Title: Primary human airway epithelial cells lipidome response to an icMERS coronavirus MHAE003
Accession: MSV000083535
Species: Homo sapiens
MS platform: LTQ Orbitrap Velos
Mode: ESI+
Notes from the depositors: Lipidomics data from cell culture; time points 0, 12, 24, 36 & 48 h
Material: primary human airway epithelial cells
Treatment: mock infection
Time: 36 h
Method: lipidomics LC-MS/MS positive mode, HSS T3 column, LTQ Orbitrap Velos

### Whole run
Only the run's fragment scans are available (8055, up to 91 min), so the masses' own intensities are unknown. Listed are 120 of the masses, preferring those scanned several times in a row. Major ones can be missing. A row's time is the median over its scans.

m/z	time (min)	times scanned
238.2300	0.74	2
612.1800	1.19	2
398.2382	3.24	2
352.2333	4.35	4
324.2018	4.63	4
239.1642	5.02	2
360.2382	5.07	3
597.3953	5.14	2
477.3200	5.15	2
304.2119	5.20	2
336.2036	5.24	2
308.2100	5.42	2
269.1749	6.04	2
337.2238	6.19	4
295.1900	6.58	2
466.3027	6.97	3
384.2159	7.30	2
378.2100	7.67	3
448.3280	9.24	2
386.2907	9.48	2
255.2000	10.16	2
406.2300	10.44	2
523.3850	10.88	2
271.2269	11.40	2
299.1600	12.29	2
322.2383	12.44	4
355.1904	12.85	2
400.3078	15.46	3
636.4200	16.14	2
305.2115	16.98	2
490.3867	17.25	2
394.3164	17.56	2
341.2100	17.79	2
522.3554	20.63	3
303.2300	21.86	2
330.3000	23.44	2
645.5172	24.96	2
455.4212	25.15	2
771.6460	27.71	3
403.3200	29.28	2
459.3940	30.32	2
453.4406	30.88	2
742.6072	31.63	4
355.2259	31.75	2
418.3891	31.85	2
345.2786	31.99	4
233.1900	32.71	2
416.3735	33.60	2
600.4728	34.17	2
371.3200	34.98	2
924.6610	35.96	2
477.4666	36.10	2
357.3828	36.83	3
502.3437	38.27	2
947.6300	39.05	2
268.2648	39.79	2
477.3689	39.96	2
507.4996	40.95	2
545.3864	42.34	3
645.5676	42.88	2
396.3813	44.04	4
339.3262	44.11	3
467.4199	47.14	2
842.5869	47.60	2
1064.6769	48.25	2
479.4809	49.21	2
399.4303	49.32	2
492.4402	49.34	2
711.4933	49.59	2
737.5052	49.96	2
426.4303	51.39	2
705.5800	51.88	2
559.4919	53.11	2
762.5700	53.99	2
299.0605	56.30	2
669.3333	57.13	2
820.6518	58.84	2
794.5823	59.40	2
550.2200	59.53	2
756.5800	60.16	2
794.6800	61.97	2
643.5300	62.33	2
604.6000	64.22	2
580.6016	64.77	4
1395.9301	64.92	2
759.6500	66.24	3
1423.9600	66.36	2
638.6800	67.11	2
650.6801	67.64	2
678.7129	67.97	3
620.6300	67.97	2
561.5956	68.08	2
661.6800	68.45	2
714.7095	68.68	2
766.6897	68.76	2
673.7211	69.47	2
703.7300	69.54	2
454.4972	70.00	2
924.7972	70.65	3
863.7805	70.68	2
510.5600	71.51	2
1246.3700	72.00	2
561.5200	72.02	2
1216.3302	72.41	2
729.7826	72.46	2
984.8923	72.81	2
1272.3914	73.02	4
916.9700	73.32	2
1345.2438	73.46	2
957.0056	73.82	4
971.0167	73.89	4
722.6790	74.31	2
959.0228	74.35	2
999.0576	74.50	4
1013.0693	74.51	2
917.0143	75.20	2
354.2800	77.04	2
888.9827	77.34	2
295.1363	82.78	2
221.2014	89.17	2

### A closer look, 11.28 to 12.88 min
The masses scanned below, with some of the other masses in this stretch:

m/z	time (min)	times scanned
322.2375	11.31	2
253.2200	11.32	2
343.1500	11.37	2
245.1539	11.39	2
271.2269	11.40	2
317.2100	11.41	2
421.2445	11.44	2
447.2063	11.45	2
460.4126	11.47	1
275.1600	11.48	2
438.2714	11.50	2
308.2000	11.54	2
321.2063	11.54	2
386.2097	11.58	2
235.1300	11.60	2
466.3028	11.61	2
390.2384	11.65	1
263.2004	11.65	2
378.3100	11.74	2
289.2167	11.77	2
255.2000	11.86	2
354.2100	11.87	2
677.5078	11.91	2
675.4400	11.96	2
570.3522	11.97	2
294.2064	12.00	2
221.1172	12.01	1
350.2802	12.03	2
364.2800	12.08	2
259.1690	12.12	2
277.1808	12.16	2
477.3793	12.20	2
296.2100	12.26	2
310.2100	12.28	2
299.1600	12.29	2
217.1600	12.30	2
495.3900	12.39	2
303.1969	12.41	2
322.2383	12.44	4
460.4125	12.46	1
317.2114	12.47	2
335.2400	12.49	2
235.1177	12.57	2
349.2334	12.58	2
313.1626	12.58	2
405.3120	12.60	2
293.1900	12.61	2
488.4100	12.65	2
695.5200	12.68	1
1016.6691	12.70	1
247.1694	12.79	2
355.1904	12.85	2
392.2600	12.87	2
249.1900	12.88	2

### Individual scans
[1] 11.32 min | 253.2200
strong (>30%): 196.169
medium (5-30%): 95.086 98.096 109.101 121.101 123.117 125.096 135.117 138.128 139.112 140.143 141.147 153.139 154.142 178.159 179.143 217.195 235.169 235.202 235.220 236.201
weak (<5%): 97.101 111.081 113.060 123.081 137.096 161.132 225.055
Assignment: No annotation.

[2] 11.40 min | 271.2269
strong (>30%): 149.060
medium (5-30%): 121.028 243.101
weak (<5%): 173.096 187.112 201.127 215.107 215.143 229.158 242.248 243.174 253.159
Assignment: Ion formula probably C16H31O3+. This spectrum alone may not be enough to confirm it.

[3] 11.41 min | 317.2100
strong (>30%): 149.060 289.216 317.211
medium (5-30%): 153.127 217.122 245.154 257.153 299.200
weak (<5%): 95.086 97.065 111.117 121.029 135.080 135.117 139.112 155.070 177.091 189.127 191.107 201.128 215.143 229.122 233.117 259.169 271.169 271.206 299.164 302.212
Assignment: Composition C20H29O3+; not identified further. (p = 0.99).
Peak assignments: 95.086 = C7H11+; 135.080 = C9H11O+ (loss of C11H18O2); 149.060 = C9H9O2+ (loss of C11H20O); 153.127 = C10H17O+ (loss of C10H12O2); 217.122 = C14H17O2+ (loss of C6H12O); 233.117 = C14H17O3+ (loss of C6H12); 245.154 = C16H21O2+ (loss of C4H8O); 257.153 = C17H21O2+ (loss of C3H8O); 271.206 = C19H27O+ (loss of CH2O2); 289.216 = C19H29O2+ (loss of CO); 299.200 = C20H27O2+ (loss of H2O); 317.211 = C20H29O3+ (precursor)

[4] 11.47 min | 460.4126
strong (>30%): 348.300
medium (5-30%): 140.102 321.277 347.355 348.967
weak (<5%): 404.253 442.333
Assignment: Tentative formulas, best first: C30H54NO2+ 0.59. If right, neutral C30H53NO2, [M+H]+.

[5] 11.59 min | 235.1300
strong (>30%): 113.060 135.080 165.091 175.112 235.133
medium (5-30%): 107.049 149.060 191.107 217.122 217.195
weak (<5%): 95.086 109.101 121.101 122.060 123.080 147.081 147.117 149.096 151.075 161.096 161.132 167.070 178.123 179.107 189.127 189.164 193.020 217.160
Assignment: Ion C14H19O3+, likely [M+H]+ of C14H18O3; structure open. (p = 0.84).
Peak assignments: 107.049 = C7H7O+ (loss of C7H12O2); 113.060 = C6H9O2+ (loss of C8H10O); 135.080 = C9H11O+ (loss of C5H8O2); 149.060 = C9H9O2+ (loss of C5H10O); 165.091 = C10H13O2+ (loss of C4H6O); 167.070 = C9H11O3+ (loss of C5H8); 175.112 = C12H15O+ (loss of C2H4O2); 191.107 = C12H15O2+ (loss of C2H4O); 217.122 = C14H17O2+ (loss of H2O); 235.133 = C14H19O3+ (precursor)

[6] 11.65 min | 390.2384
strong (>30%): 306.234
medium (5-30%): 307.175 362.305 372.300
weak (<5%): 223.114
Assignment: Ion formula probably C21H32N3O4+. This scan alone may not settle the call. Much of the strong signal is not assigned to this ion.

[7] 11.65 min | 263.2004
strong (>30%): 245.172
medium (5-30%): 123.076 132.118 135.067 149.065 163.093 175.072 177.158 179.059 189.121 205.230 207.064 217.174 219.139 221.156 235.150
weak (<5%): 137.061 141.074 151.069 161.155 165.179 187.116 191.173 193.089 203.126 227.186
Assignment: Ion formula probably C17H27O2+. This scan alone may not settle the call. Much of the strong signal is not assigned to this ion.

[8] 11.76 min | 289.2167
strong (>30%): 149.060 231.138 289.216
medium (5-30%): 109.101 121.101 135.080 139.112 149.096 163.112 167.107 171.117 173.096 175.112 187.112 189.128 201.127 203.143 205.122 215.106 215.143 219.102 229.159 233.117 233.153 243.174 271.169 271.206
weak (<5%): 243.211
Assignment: Composition C19H29O2+; not identified further. (p = 0.99).
Peak assignments: 109.101 = C8H13+ (loss of C11H16O2); 121.101 = C9H13+ (loss of C10H16O2); 135.080 = C9H11O+ (loss of C10H18O); 139.112 = C9H15O+ (loss of C10H14O); 149.060 = C9H9O2+ (loss of C10H20); 149.096 = C10H13O+ (loss of C9H16O); 163.112 = C11H15O+ (loss of C8H14O); 167.107 = C10H15O2+ (loss of C9H14); 171.117 = C13H15+ (loss of C6H14O2); 173.096 = C12H13O+ (loss of C7H16O); 175.112 = C12H15O+ (loss of C7H14O); 187.112 = C13H15O+ (loss of C6H14O); 189.128 = C13H17O+ (loss of C6H12O); 201.127 = C14H17O+ (loss of C5H12O); 203.143 = C14H19O+ (loss of C5H10O); 205.122 = C13H17O2+ (loss of C6H12); 215.143 = C15H19O+ (loss of C4H10O); 229.159 = C16H21O+ (loss of C3H8O); 231.138 = C15H19O2+ (loss of C4H10); 233.153 = C15H21O2+ (loss of C4H8); 243.174 = C17H23O+ (loss of C2H6O); 243.211 = C18H27+ (loss of CH2O2); 271.206 = C19H27O+ (loss of H2O); 289.216 = C19H29O2+ (precursor)

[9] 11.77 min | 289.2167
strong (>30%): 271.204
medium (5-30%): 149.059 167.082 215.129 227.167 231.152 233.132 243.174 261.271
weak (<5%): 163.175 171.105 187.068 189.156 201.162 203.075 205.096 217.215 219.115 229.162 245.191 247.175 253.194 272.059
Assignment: Ion C19H29O2+, likely [M+H]+ of C19H28O2; structure open. (p = 0.81).
Possible structures for C19H28O2 [M+H]+ (probability): 18-Methyl-19-nortestosterone, CCC12CCC3C4CCC(=O)C=C4CCC3C1CCC2O 6%; androstanedione, CC12CCC3C(CCC4CC(=O)CCC43C)C1CCC2=O 6%; Dehydroepiandrosterone, CC12CCC3C(CC=C4CC(O)CCC43C)C1CCC2=O 5%; Trestolone, CC1CC2=CC(=O)CCC2C2CCC3(C)C(O)CCC3C12 3%; Normethandrone, CC1(O)CCC2C3CCC4=CC(=O)CCC4C3CCC21C 3%; none of these 77%
Peak assignments: 149.059 = C9H9O2+ (loss of C10H20); 243.174 = C17H23O+ (loss of C2H6O); 271.204 = C19H27O+ (loss of H2O)

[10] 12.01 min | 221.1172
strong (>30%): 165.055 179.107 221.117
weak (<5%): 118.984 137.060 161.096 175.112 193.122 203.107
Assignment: Composition C13H17O3+; not identified further. (p = 1.00).
Peak assignments: 137.060 = C8H9O2+ (loss of C5H8O); 165.055 = C9H9O3+ (loss of C4H8); 175.112 = C12H15O+ (loss of CH2O2); 179.107 = C11H15O2+ (loss of C2H2O); 193.122 = C12H17O2+ (loss of CO); 203.107 = C13H15O2+ (loss of H2O); 221.117 = C13H17O3+ (precursor)

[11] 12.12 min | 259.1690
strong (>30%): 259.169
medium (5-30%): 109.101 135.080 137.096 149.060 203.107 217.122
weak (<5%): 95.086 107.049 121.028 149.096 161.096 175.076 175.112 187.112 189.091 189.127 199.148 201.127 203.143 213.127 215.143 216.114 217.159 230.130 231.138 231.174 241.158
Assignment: Composition C17H23O2+; not identified further. Another ion of the same compound would help confirm this. (p = 0.92).
Peak assignments: 95.086 = C7H11+ (loss of C10H12O2); 107.049 = C7H7O+ (loss of C10H16O); 109.101 = C8H13+ (loss of C9H10O2); 121.028 = C7H5O2+ (loss of C10H18); 135.080 = C9H11O+ (loss of C8H12O); 137.096 = C9H13O+ (loss of C8H10O); 149.060 = C9H9O2+ (loss of C8H14); 149.096 = C10H13O+ (loss of C7H10O); 161.096 = C11H13O+ (loss of C6H10O); 175.076 = C11H11O2+ (loss of C6H12); 175.112 = C12H15O+ (loss of C5H8O); 187.112 = C13H15O+ (loss of C4H8O); 189.091 = C12H13O2+ (loss of C5H10); 189.127 = C13H17O+ (loss of C4H6O); 199.148 = C15H19+ (loss of C2H4O2); 201.127 = C14H17O+ (loss of C3H6O); 203.107 = C13H15O2+ (loss of C4H8); 203.143 = C14H19O+ (loss of C3H4O); 213.127 = C15H17O+ (loss of C2H6O); 215.143 = C15H19O+ (loss of C2H4O); 217.122 = C14H17O2+ (loss of C3H6); 217.159 = C15H21O+ (loss of C2H2O); 230.130 = C15H18O2+•; 231.138 = C15H19O2+ (loss of C2H4); 231.174 = C16H23O+ (loss of CO); 241.158 = C17H21O+ (loss of H2O); 259.169 = C17H23O2+ (precursor)

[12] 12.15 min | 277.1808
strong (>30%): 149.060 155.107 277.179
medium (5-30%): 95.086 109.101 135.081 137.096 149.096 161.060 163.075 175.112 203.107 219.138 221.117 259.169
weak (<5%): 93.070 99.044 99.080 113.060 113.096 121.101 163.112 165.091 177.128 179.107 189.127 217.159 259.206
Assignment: Ion C17H25O3+, likely [M+H]+ of C17H24O3; structure open. (p = 0.95).
Peak assignments: 93.070 = C7H9+ (loss of C10H16O3); 95.086 = C7H11+ (loss of C10H14O3); 99.044 = C5H7O2+ (loss of C12H18O); 99.080 = C6H11O+ (loss of C11H14O2); 109.101 = C8H13+ (loss of C9H12O3); 113.060 = C6H9O2+ (loss of C11H16O); 113.096 = C7H13O+ (loss of C10H12O2); 121.101 = C9H13+ (loss of C8H12O3); 135.081 = C9H11O+ (loss of C8H14O2); 137.096 = C9H13O+ (loss of C8H12O2); 149.060 = C9H9O2+ (loss of C8H16O); 149.096 = C10H13O+ (loss of C7H12O2); 155.107 = C9H15O2+ (loss of C8H10O); 161.060 = C10H9O2+ (loss of C7H16O); 163.075 = C10H11O2+ (loss of C7H14O); 163.112 = C11H15O+ (loss of C6H10O2); 165.091 = C10H13O2+ (loss of C7H12O); 175.112 = C12H15O+ (loss of C5H10O2); 177.128 = C12H17O+ (loss of C5H8O2); 179.107 = C11H15O2+ (loss of C6H10O); 189.127 = C13H17O+ (loss of C4H8O2); 203.107 = C13H15O2+ (loss of C4H10O); 217.159 = C15H21O+ (loss of C2H4O2); 219.138 = C14H19O2+ (loss of C3H6O); 221.117 = C13H17O3+ (loss of C4H8); 259.169 = C17H23O2+ (loss of H2O); 277.179 = C17H25O3+ (precursor)

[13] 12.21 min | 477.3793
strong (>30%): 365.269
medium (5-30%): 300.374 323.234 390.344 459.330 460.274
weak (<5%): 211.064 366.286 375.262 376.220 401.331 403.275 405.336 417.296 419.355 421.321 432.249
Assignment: Tentative formulas, best first: C27H49N4O3+ 0.13.

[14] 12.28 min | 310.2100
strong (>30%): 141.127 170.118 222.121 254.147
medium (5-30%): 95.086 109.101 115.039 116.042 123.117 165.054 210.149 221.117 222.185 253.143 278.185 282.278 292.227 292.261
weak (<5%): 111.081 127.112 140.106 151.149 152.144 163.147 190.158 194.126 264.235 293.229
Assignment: Precursor loses C4H8 to 254.147. By mass alone: 123.117 C9H15+, 115.039 C5H7O3+, 109.101 C8H13+, 95.086 C7H11+.

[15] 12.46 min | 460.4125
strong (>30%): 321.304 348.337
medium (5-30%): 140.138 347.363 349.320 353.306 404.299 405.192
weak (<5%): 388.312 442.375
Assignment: Tentative formulas, best first: C30H54NO2+ 0.29.

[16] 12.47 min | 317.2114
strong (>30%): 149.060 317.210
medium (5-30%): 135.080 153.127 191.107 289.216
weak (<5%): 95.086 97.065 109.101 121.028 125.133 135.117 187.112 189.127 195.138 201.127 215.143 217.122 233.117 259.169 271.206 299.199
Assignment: Composition C20H29O3+; not identified further. (p = 0.99).
Peak assignments: 97.065 = C6H9O+; 135.080 = C9H11O+ (loss of C11H18O2); 135.117 = C10H15+ (loss of C10H14O3); 149.060 = C9H9O2+ (loss of C11H20O); 153.127 = C10H17O+ (loss of C10H12O2); 191.107 = C12H15O2+ (loss of C8H14O); 217.122 = C14H17O2+ (loss of C6H12O); 259.169 = C17H23O2+ (loss of C3H6O); 271.206 = C19H27O+ (loss of CH2O2); 289.216 = C19H29O2+ (loss of CO); 299.199 = C20H27O2+ (loss of H2O); 317.210 = C20H29O3+ (precursor)

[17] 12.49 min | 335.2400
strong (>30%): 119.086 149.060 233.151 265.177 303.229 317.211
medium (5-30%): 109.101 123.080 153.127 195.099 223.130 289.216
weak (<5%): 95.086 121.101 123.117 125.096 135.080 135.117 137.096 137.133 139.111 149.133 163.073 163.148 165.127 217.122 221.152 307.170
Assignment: By mass alone: 119.086 C9H11+, 109.101 C8H13+.

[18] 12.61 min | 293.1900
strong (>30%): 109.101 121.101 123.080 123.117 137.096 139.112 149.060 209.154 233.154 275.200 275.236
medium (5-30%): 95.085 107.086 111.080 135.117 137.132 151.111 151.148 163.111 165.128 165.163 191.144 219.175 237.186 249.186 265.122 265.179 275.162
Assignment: By mass alone: 165.128 C11H17O+, 135.117 C10H15+, 123.117 C9H15+, 121.101 C9H13+, 109.101 C8H13+, 107.086 C8H11+, 95.085 C7H11+.

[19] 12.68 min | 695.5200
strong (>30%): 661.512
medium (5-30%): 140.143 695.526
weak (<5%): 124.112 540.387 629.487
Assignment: Tentative formulas, best first: C39H71N2O8+ 0.14. By mass alone: 140.143 C9H18N+.

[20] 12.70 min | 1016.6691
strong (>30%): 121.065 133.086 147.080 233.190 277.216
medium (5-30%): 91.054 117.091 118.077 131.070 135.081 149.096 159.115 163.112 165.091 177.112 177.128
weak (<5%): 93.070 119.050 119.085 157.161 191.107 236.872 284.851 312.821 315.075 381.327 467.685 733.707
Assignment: Ion C50H98NO19+, likely [M+NH4]+ of C50H94O19; structure open. (p = 0.72).
Possible structures for C50H94O19 [M+NH4]+ (probability): CC(C)(C)CC(C)(C)c1ccc(OCCOCCOCCOCCOCCOCCOCCOCCOCCOCCOCCOCCOCCOCCOCCOCCOCCOCCO)cc1 30%; CCCCCCCCc1ccc(OCCOCCOCCOCCOCCOCCOCCOCCOCCOCCOCCOCCOCCOCCOCCOCCOCCOCCO)cc1 28%; none of these 42%
Peak assignments: 91.054 = C7H7+; 93.070 = C7H9+; 117.091 = C6H13O2+; 119.050 = C8H7O+; 119.085 = C9H11+; 121.065 = C8H9O+; 131.070 = C6H11O3+; 133.086 = C6H13O3+; 135.081 = C9H11O+; 147.080 = C10H11O+; 149.096 = C10H13O+; 163.112 = C11H15O+; 165.091 = C10H13O2+; 177.112 = C8H17O4+; 177.128 = C12H17O+; 233.190 = C16H25O+; 277.216 = C18H29O2+

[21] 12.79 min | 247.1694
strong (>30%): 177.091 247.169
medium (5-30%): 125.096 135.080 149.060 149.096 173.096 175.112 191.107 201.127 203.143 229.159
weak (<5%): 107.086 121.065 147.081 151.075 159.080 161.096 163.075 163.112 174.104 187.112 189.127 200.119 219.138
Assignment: Composition C16H23O2+; not identified further. (p = 1.00).
Peak assignments: 121.065 = C8H9O+ (loss of C8H14O); 125.096 = C8H13O+ (loss of C8H10O); 135.080 = C9H11O+ (loss of C7H12O); 149.060 = C9H9O2+ (loss of C7H14); 149.096 = C10H13O+ (loss of C6H10O); 159.080 = C11H11O+ (loss of C5H12O); 163.075 = C10H11O2+ (loss of C6H12); 163.112 = C11H15O+ (loss of C5H8O); 173.096 = C12H13O+ (loss of C4H10O); 175.112 = C12H15O+ (loss of C4H8O); 177.091 = C11H13O2+ (loss of C5H10); 187.112 = C13H15O+ (loss of C3H8O); 191.107 = C12H15O2+ (loss of C4H8); 201.127 = C14H17O+ (loss of C2H6O); 203.143 = C14H19O+ (loss of C2H4O); 219.138 = C14H19O2+ (loss of C2H4); 229.159 = C16H21O+ (loss of H2O); 247.169 = C16H23O2+ (precursor)

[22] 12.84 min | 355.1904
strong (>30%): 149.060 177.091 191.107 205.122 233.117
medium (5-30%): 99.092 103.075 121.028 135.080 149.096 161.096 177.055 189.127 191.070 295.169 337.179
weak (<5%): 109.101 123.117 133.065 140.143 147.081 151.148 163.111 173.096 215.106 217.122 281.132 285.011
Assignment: Composition C22H27O4+; not identified further. (p = 1.00).
Peak assignments: 103.075 = C5H11O2+; 109.101 = C8H13+; 121.028 = C7H5O2+; 135.080 = C9H11O+; 149.060 = C9H9O2+; 149.096 = C10H13O+; 161.096 = C11H13O+ (loss of C11H14O3); 177.055 = C10H9O3+ (loss of C12H18O); 177.091 = C11H13O2+ (loss of C11H14O2); 189.127 = C13H17O+ (loss of C9H10O3); 191.070 = C11H11O3+ (loss of C11H16O); 191.107 = C12H15O2+ (loss of C10H12O2); 205.122 = C13H17O2+ (loss of C9H10O2); 233.117 = C14H17O3+ (loss of C8H10O); 295.169 = C20H23O2+ (loss of C2H4O2); 337.179 = C22H25O3+ (loss of H2O)

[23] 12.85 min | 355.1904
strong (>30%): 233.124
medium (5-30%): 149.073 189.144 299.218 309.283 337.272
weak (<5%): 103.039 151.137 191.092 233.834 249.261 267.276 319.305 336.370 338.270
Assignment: Composition C22H27O4+; not identified further. This scan alone may not settle the call. Much of the strong signal is not assigned to this ion.

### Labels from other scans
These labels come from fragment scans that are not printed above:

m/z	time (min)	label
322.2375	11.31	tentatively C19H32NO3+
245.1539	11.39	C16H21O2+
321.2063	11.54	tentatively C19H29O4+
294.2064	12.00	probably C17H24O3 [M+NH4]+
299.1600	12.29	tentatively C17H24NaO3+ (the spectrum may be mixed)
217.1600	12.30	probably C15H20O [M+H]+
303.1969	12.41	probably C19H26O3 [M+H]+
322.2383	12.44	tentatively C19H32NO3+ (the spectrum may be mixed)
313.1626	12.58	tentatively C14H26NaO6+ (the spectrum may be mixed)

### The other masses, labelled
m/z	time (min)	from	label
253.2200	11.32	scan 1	unknown
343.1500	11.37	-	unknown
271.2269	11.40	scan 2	tentatively C16H31O3+
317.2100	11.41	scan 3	C20H29O3+
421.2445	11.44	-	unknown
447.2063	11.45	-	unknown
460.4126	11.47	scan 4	unknown
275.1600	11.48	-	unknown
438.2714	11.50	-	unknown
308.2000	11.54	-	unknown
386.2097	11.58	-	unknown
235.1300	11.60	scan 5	probably C14H18O3 [M+H]+
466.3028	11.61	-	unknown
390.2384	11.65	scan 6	tentatively C21H32N3O4+ (the spectrum may be mixed)
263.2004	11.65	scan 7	tentatively C17H27O2+ (the spectrum may be mixed)
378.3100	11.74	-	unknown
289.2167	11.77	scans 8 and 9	probably C19H28O2 [M+H]+
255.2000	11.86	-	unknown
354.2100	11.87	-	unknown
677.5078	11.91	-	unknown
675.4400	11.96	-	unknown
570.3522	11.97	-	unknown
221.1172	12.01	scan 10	C13H17O3+
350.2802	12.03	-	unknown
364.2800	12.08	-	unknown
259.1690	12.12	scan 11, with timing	probably [M+H-H2O]+ of the molecule that gives 277.1808 (C17H24O3)
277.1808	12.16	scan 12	probably C17H24O3 [M+H]+
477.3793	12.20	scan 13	unknown
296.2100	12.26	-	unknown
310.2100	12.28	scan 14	unknown
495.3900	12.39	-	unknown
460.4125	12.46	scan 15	unknown
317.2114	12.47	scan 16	C20H29O3+
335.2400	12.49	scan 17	unknown
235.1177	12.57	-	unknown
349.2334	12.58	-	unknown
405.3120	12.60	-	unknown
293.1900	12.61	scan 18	unknown
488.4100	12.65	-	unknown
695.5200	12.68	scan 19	unknown
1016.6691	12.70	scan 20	probably C50H94O19 [M+NH4]+
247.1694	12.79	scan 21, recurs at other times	C16H23O2+ (perhaps background, or a peak's tail)
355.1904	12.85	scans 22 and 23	C22H27O4+
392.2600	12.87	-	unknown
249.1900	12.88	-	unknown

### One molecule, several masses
- At 12.16 min, 2 masses probably come from one molecule, C17H24O3: 277.1808 [M+H]+ and 259.1690 [M+H-H2O]+.